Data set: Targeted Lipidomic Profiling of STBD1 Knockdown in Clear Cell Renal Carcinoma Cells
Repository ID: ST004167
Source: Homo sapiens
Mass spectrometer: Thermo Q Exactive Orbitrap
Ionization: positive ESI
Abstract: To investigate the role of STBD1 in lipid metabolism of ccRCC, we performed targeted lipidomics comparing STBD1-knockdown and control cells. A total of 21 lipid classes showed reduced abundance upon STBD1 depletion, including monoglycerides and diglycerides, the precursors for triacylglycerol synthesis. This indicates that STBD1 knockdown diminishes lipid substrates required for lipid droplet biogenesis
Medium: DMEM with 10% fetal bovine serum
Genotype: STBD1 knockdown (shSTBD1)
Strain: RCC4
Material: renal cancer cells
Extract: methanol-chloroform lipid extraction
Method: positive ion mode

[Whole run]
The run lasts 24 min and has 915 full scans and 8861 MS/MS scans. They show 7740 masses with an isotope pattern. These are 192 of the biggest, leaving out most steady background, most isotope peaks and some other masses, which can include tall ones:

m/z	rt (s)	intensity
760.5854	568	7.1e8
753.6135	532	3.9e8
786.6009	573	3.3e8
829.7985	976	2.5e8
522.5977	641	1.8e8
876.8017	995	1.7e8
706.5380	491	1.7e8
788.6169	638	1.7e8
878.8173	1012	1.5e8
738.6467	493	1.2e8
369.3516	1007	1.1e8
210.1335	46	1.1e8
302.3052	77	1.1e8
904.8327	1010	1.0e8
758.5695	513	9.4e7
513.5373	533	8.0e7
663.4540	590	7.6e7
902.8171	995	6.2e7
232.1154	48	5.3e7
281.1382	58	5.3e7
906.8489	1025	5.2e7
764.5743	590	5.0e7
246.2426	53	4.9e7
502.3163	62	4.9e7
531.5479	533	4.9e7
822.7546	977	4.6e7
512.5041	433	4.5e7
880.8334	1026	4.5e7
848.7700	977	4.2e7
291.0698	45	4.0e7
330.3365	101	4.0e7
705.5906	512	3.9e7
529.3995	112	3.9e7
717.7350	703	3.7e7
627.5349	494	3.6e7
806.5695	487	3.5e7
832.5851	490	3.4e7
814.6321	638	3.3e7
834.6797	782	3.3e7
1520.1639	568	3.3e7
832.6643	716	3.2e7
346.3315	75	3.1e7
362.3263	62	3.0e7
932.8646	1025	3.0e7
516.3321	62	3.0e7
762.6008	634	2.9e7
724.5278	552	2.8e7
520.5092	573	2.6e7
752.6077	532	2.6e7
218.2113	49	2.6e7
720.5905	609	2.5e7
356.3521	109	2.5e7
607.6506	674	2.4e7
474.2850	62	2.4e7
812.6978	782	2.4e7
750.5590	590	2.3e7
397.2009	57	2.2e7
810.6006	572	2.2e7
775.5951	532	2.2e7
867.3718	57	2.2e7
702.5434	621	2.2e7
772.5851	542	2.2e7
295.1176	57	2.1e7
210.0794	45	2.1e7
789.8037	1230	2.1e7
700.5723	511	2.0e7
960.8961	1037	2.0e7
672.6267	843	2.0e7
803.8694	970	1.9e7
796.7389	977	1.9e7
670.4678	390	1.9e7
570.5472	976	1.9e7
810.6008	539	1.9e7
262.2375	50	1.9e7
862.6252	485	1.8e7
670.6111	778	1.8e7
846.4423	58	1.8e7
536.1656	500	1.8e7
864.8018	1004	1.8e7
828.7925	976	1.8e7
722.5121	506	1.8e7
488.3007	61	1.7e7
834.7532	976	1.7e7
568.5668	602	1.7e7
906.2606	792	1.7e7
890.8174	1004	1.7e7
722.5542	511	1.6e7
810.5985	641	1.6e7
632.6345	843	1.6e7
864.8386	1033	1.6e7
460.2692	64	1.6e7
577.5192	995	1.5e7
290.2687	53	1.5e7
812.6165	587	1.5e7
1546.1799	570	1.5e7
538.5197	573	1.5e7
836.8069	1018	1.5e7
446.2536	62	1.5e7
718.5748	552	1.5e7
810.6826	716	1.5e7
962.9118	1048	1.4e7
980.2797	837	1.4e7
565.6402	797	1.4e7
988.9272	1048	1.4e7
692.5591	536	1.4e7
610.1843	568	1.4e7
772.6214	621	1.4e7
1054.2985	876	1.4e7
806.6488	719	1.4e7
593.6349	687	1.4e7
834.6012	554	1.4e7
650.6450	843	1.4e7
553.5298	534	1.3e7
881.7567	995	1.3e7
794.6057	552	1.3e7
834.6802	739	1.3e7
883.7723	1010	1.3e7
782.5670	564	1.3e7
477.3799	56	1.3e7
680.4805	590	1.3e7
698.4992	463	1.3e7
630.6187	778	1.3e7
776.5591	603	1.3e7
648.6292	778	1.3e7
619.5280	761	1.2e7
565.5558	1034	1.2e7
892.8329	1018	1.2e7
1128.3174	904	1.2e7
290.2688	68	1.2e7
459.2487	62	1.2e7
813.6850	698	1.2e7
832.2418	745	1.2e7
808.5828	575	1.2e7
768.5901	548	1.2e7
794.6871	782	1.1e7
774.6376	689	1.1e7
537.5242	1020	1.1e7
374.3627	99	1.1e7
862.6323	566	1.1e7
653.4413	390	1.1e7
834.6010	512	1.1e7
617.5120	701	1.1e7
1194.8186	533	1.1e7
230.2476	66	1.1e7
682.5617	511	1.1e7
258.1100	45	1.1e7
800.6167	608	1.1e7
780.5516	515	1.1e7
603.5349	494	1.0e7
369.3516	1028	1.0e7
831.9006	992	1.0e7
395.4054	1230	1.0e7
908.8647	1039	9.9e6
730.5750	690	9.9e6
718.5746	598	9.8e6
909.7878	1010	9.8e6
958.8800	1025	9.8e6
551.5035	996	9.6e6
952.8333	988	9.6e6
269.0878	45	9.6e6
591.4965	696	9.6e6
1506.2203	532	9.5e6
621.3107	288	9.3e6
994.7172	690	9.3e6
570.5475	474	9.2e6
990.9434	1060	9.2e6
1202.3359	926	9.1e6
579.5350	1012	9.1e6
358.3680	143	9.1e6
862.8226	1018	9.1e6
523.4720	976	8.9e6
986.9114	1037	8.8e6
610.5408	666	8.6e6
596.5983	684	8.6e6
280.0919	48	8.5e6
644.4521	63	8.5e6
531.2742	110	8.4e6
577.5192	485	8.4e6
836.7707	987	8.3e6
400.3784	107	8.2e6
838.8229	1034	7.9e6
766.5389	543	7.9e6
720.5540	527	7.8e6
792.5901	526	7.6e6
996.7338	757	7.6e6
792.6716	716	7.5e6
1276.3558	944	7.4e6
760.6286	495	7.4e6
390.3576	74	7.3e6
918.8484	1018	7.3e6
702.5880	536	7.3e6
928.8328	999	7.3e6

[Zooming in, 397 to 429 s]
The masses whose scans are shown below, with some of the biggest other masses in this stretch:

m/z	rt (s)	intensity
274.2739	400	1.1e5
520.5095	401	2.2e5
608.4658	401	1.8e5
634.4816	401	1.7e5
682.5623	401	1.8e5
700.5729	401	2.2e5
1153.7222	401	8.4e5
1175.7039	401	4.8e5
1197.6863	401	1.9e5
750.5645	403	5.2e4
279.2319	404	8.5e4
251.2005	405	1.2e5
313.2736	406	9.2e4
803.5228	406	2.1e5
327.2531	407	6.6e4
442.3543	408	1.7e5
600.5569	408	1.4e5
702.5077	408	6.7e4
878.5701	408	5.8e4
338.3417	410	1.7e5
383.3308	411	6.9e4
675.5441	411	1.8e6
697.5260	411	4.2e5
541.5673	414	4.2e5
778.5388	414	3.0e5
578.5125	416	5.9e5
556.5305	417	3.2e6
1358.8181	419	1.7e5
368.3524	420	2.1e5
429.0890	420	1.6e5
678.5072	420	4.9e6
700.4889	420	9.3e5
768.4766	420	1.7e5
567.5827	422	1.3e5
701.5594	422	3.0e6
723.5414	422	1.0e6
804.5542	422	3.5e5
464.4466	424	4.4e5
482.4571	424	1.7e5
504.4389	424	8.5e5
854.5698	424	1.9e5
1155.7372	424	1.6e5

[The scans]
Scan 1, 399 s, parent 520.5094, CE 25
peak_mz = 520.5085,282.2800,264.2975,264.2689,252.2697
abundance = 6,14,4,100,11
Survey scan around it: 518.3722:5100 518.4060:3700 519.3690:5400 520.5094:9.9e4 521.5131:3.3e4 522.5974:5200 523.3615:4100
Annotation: Ion formula C34H66NO2+; adduct and structure open. Class: Sphingolipids.
Annotated peaks: 252.2697 C17H34N+ | 264.2689 C18H34N+ | 282.2800 C18H36NO+ | 520.5085 C34H66NO2+ precursor

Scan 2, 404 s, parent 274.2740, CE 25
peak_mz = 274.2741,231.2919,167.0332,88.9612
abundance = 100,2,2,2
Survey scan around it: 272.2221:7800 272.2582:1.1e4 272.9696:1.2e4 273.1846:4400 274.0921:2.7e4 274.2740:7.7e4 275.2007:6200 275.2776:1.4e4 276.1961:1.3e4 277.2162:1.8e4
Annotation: Best ion formula, uncertain: C16H36NO2+.

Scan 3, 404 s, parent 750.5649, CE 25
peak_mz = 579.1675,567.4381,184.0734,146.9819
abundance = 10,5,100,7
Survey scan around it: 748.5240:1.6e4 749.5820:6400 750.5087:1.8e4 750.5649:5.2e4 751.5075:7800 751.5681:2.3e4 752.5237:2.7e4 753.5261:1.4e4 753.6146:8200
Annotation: Likely formula C40H80NO9P ([M+H]+, ion C40H81NO9P+). Class: Glycerophospholipids.
Possible structures for C40H81NO9P [M]+ (probability): CCCCCCCCCCCCCCCC(=O)OC(C(=O)CCCCCCCCCCCCCCC)C(COP(=O)(O)OCC[N+](C)(C)C)OO, p=0.09 | none of these, p=0.91
Annotated peaks: 184.0734 C5H15NO4P+

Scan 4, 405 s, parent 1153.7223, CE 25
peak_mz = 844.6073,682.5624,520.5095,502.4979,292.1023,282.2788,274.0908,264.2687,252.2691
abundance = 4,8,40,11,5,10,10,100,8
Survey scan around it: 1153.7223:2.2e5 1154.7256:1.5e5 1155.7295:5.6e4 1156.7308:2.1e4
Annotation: Ion formula C57H105N2O21+; adduct and structure open.

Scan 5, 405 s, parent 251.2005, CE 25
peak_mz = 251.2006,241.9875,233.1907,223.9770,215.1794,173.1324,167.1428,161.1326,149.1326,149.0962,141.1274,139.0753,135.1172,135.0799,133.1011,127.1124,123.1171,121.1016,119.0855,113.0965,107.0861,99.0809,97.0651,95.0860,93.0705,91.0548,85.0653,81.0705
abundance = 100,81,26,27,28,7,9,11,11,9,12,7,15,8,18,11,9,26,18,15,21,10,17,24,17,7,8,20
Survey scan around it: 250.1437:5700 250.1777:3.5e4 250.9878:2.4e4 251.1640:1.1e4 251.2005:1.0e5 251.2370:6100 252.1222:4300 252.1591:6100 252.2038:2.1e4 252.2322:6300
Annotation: Ion formula C16H27O2+; adduct and structure open.
Annotated peaks: 81.0705 C6H9+ | 85.0653 C5H9O+ | 91.0548 C7H7+ | 93.0705 C7H9+ | 95.0860 C7H11+ | 97.0651 C6H9O+ | 99.0809 C6H11O+ | 107.0861 C8H11+ | 113.0965 C7H13O+ | 119.0855 C9H11+ | 121.1016 C9H13+ | 123.1171 C9H15+ | 127.1124 C8H15O+ | 133.1011 C10H13+ | 135.1172 C10H15+ | 139.0753 C8H11O2+ | 141.1274 C9H17O+ | 149.0962 C10H13O+ | 149.1326 C11H17+ | 161.1326 C12H17+ | 173.1324 C13H17+ | 233.1907 C16H25O+ | 251.2006 C16H27O2+ precursor

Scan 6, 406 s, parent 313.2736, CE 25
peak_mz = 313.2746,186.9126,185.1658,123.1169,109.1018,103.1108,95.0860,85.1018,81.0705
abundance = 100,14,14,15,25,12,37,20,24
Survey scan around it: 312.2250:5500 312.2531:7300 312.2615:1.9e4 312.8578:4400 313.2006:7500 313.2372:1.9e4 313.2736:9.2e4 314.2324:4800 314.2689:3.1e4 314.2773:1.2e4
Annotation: Ion formula C19H37O3+; adduct and structure open.
Annotated peaks: 81.0705 C6H9+ | 85.1018 C6H13+ | 95.0860 C7H11+ | 109.1018 C8H13+ | 123.1169 C9H15+ | 313.2746 C19H37O3+ precursor

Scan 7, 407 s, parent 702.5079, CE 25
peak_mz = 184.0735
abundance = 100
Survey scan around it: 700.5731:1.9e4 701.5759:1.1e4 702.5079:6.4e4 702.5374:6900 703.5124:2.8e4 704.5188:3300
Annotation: Level 3: PC 30:2 | C38H72NO8P | [M+H]+.
Annotated peaks: 184.0735 C5H15NO4P+

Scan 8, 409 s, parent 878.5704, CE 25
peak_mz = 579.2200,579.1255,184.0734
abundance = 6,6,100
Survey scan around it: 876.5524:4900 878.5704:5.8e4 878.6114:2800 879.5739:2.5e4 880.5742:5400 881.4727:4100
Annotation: Fragments are those of a phosphatidylcholine. Mass fits PC 44:12, C52H80NO8P, as [M+H]+.
Annotated peaks: 184.0734 C5H15NO4P+

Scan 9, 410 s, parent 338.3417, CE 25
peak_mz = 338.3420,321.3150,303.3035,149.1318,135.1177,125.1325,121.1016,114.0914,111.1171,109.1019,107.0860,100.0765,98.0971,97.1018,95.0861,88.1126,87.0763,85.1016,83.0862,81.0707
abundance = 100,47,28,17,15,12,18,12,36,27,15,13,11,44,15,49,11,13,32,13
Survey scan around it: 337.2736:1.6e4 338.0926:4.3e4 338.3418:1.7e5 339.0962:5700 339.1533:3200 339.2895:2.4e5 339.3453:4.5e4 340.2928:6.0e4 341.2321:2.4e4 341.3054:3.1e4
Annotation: Likely formula C22H43NO ([M+H]+, ion C22H44NO+).
Annotated peaks: 81.0707 C6H9+ | 83.0862 C6H11+ | 85.1016 C6H13+ | 88.1126 C5H14N+ | 95.0861 C7H11+ | 97.1018 C7H13+ | 98.0971 C6H12N+ | 100.0765 C5H10NO+ | 107.0860 C8H11+ | 109.1019 C8H13+ | 111.1171 C8H15+ | 114.0914 C6H12NO+ | 121.1016 C9H13+ | 125.1325 C9H17+ | 135.1177 C10H15+ | 338.3420 C22H44NO+ precursor

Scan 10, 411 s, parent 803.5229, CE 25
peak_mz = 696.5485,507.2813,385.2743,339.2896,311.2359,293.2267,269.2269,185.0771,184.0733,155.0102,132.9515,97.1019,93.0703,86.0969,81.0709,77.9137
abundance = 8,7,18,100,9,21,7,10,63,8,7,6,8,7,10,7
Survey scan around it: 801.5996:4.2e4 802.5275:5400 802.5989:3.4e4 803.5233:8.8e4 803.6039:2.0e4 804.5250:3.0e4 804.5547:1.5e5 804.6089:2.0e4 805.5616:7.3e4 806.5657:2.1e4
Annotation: Fragments with one fitting formula: 97.1019 C7H13+, 93.0703 C7H9+, 86.0969 C5H12N+.

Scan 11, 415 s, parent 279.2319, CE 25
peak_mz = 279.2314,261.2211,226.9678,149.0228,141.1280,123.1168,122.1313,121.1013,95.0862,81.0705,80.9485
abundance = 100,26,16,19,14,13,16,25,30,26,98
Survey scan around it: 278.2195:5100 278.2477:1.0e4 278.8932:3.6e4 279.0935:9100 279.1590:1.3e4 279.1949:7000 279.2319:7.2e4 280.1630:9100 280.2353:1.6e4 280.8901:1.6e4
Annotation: Fragments with one fitting formula: 141.1280 C9H17O+, 121.1013 C9H13+, 95.0862 C7H11+, 81.0705 C6H9+.

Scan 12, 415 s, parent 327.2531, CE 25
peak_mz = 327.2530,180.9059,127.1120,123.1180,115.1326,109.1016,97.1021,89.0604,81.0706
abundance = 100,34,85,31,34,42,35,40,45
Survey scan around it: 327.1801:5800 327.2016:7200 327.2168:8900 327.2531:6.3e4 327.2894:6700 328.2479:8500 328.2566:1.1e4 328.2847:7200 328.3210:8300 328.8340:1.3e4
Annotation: Likely formula C19H34O4 ([M+H]+, ion C19H35O4+).
Annotated peaks: 81.0706 C6H9+ | 97.1021 C7H13+ | 109.1016 C8H13+ | 123.1180 C9H15+ | 127.1120 C8H15O+ | 327.2530 C19H35O4+ precursor

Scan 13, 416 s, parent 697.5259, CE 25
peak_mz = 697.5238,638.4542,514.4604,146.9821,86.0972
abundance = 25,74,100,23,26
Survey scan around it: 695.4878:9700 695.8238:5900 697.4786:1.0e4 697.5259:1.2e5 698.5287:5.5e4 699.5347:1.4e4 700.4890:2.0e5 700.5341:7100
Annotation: [M+Na]+ of SM 32:1;O2, C37H75N2O6P.
Annotated peaks: 86.0972 C5H12N+ | 146.9821 C2H5NaO4P+ | 514.4604 C32H61NNaO2+ | 638.4542 C34H66NNaO6P+ | 697.5238 C37H75N2NaO6P+ precursor

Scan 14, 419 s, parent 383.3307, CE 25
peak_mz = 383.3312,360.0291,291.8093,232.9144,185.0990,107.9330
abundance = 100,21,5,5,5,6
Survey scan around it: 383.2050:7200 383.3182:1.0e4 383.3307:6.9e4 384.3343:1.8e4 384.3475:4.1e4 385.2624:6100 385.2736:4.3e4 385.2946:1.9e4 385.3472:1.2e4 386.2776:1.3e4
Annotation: Best ion formula, uncertain: C27H43O+. This scan alone may not settle the call.

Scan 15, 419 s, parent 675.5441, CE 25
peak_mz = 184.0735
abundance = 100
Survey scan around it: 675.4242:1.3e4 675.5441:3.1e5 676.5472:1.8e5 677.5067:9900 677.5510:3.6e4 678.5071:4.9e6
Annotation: Appears at about the same time as scan 13, and together they fit one molecule, C37H75N2O6P, as [M+Na]+ there and [M+H]+ here. That would make the ion C37H76N2O6P+.
Annotated peaks: 184.0735 C5H15NO4P+

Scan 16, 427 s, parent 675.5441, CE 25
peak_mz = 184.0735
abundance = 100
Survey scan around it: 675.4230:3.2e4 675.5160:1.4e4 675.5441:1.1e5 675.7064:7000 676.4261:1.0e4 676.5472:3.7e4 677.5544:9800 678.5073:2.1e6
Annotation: Comes out with scan 13, and the two masses fit one molecule, C37H75N2O6P, as [M+Na]+ there and [M+H]+ here. Level 3: SM 32:1;O2 | C37H75N2O6P | [M+H]+.
Annotated peaks: 184.0735 C5H15NO4P+

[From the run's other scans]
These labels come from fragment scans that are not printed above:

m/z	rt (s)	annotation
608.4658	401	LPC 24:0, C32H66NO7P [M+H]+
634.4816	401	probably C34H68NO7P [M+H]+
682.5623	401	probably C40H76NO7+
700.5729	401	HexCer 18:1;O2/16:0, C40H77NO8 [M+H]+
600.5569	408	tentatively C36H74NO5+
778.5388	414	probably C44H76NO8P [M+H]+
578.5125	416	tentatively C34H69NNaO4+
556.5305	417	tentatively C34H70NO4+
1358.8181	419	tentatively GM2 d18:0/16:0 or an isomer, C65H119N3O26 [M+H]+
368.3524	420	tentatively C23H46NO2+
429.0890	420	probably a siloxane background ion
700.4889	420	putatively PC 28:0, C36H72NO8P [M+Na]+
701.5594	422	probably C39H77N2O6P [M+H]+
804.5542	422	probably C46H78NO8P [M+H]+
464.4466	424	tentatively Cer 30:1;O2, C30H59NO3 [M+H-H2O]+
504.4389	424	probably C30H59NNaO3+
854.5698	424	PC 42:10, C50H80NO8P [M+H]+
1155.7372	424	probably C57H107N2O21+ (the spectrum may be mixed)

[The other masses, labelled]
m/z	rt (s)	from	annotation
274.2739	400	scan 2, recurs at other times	tentatively C16H36NO2+ (perhaps background, or a peak's tail)
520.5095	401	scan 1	C34H66NO2+
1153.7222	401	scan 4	probably C57H105N2O21+, which with 1175.7039 and 1197.6863 fits [M+H]+ of C57H104N2O21
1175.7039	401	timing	probably [M+Na]+ of the molecule that gives 1153.7222 (C57H104N2O21)
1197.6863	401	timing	probably [M+2Na-H]+ of the molecule that gives 1153.7222 (C57H104N2O21)
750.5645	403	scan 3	probably C40H80NO9P [M+H]+
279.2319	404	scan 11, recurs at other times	unassigned (perhaps background, or a peak's tail)
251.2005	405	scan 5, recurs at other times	C16H27O2+ (perhaps background, or a peak's tail)
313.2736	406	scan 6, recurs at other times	C19H37O3+ (perhaps background, or a peak's tail)
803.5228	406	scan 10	unassigned
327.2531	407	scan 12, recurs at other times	probably C19H34O4 [M+H]+ (perhaps background, or a peak's tail)
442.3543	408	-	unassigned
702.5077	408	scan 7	PC 30:2, C38H72NO8P [M+H]+
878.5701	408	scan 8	PC 44:12, C52H80NO8P [M+H]+
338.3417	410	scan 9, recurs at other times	probably C22H43NO [M+H]+ (perhaps background, or a peak's tail)
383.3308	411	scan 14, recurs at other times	tentatively C27H43O+ (perhaps background, or a peak's tail)
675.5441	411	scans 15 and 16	SM 32:1;O2, C37H75N2O6P [M+H]+
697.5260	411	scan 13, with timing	probably [M+Na]+ of the molecule that gives 675.5441 (SM 32:1;O2)
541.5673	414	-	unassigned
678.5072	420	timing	probably [M+H]+ of the molecule that gives 700.4889 (putatively PC 28:0)
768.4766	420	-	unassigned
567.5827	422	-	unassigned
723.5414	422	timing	probably [M+Na]+ of the molecule that gives 701.5594 (C39H77N2O6P)
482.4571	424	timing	probably [M+H]+ of the molecule that gives 464.4466 (tentatively Cer 30:1;O2)

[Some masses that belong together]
- At 401 s, 3 masses probably come from one molecule, C57H104N2O21: 1153.7222 [M+H]+, 1175.7039 [M+Na]+ and 1197.6863 [M+2Na-H]+.
- At 411 s, 2 masses probably come from one molecule, SM 32:1;O2 (C37H75N2O6P): 675.5441 [M+H]+ and 697.5260 [M+Na]+.
- At 420 s, 2 masses probably come from one molecule, putatively PC 28:0 (C36H72NO8P): 700.4889 [M+Na]+ and 678.5072 [M+H]+.
- At 422 s, 2 masses probably come from one molecule, C39H77N2O6P: 701.5594 [M+H]+ and 723.5414 [M+Na]+.
- At 424 s, 2 masses probably come from one molecule, tentatively Cer 30:1;O2 (C30H59NO3): 464.4466 [M+H-H2O]+ and 482.4571 [M+H]+.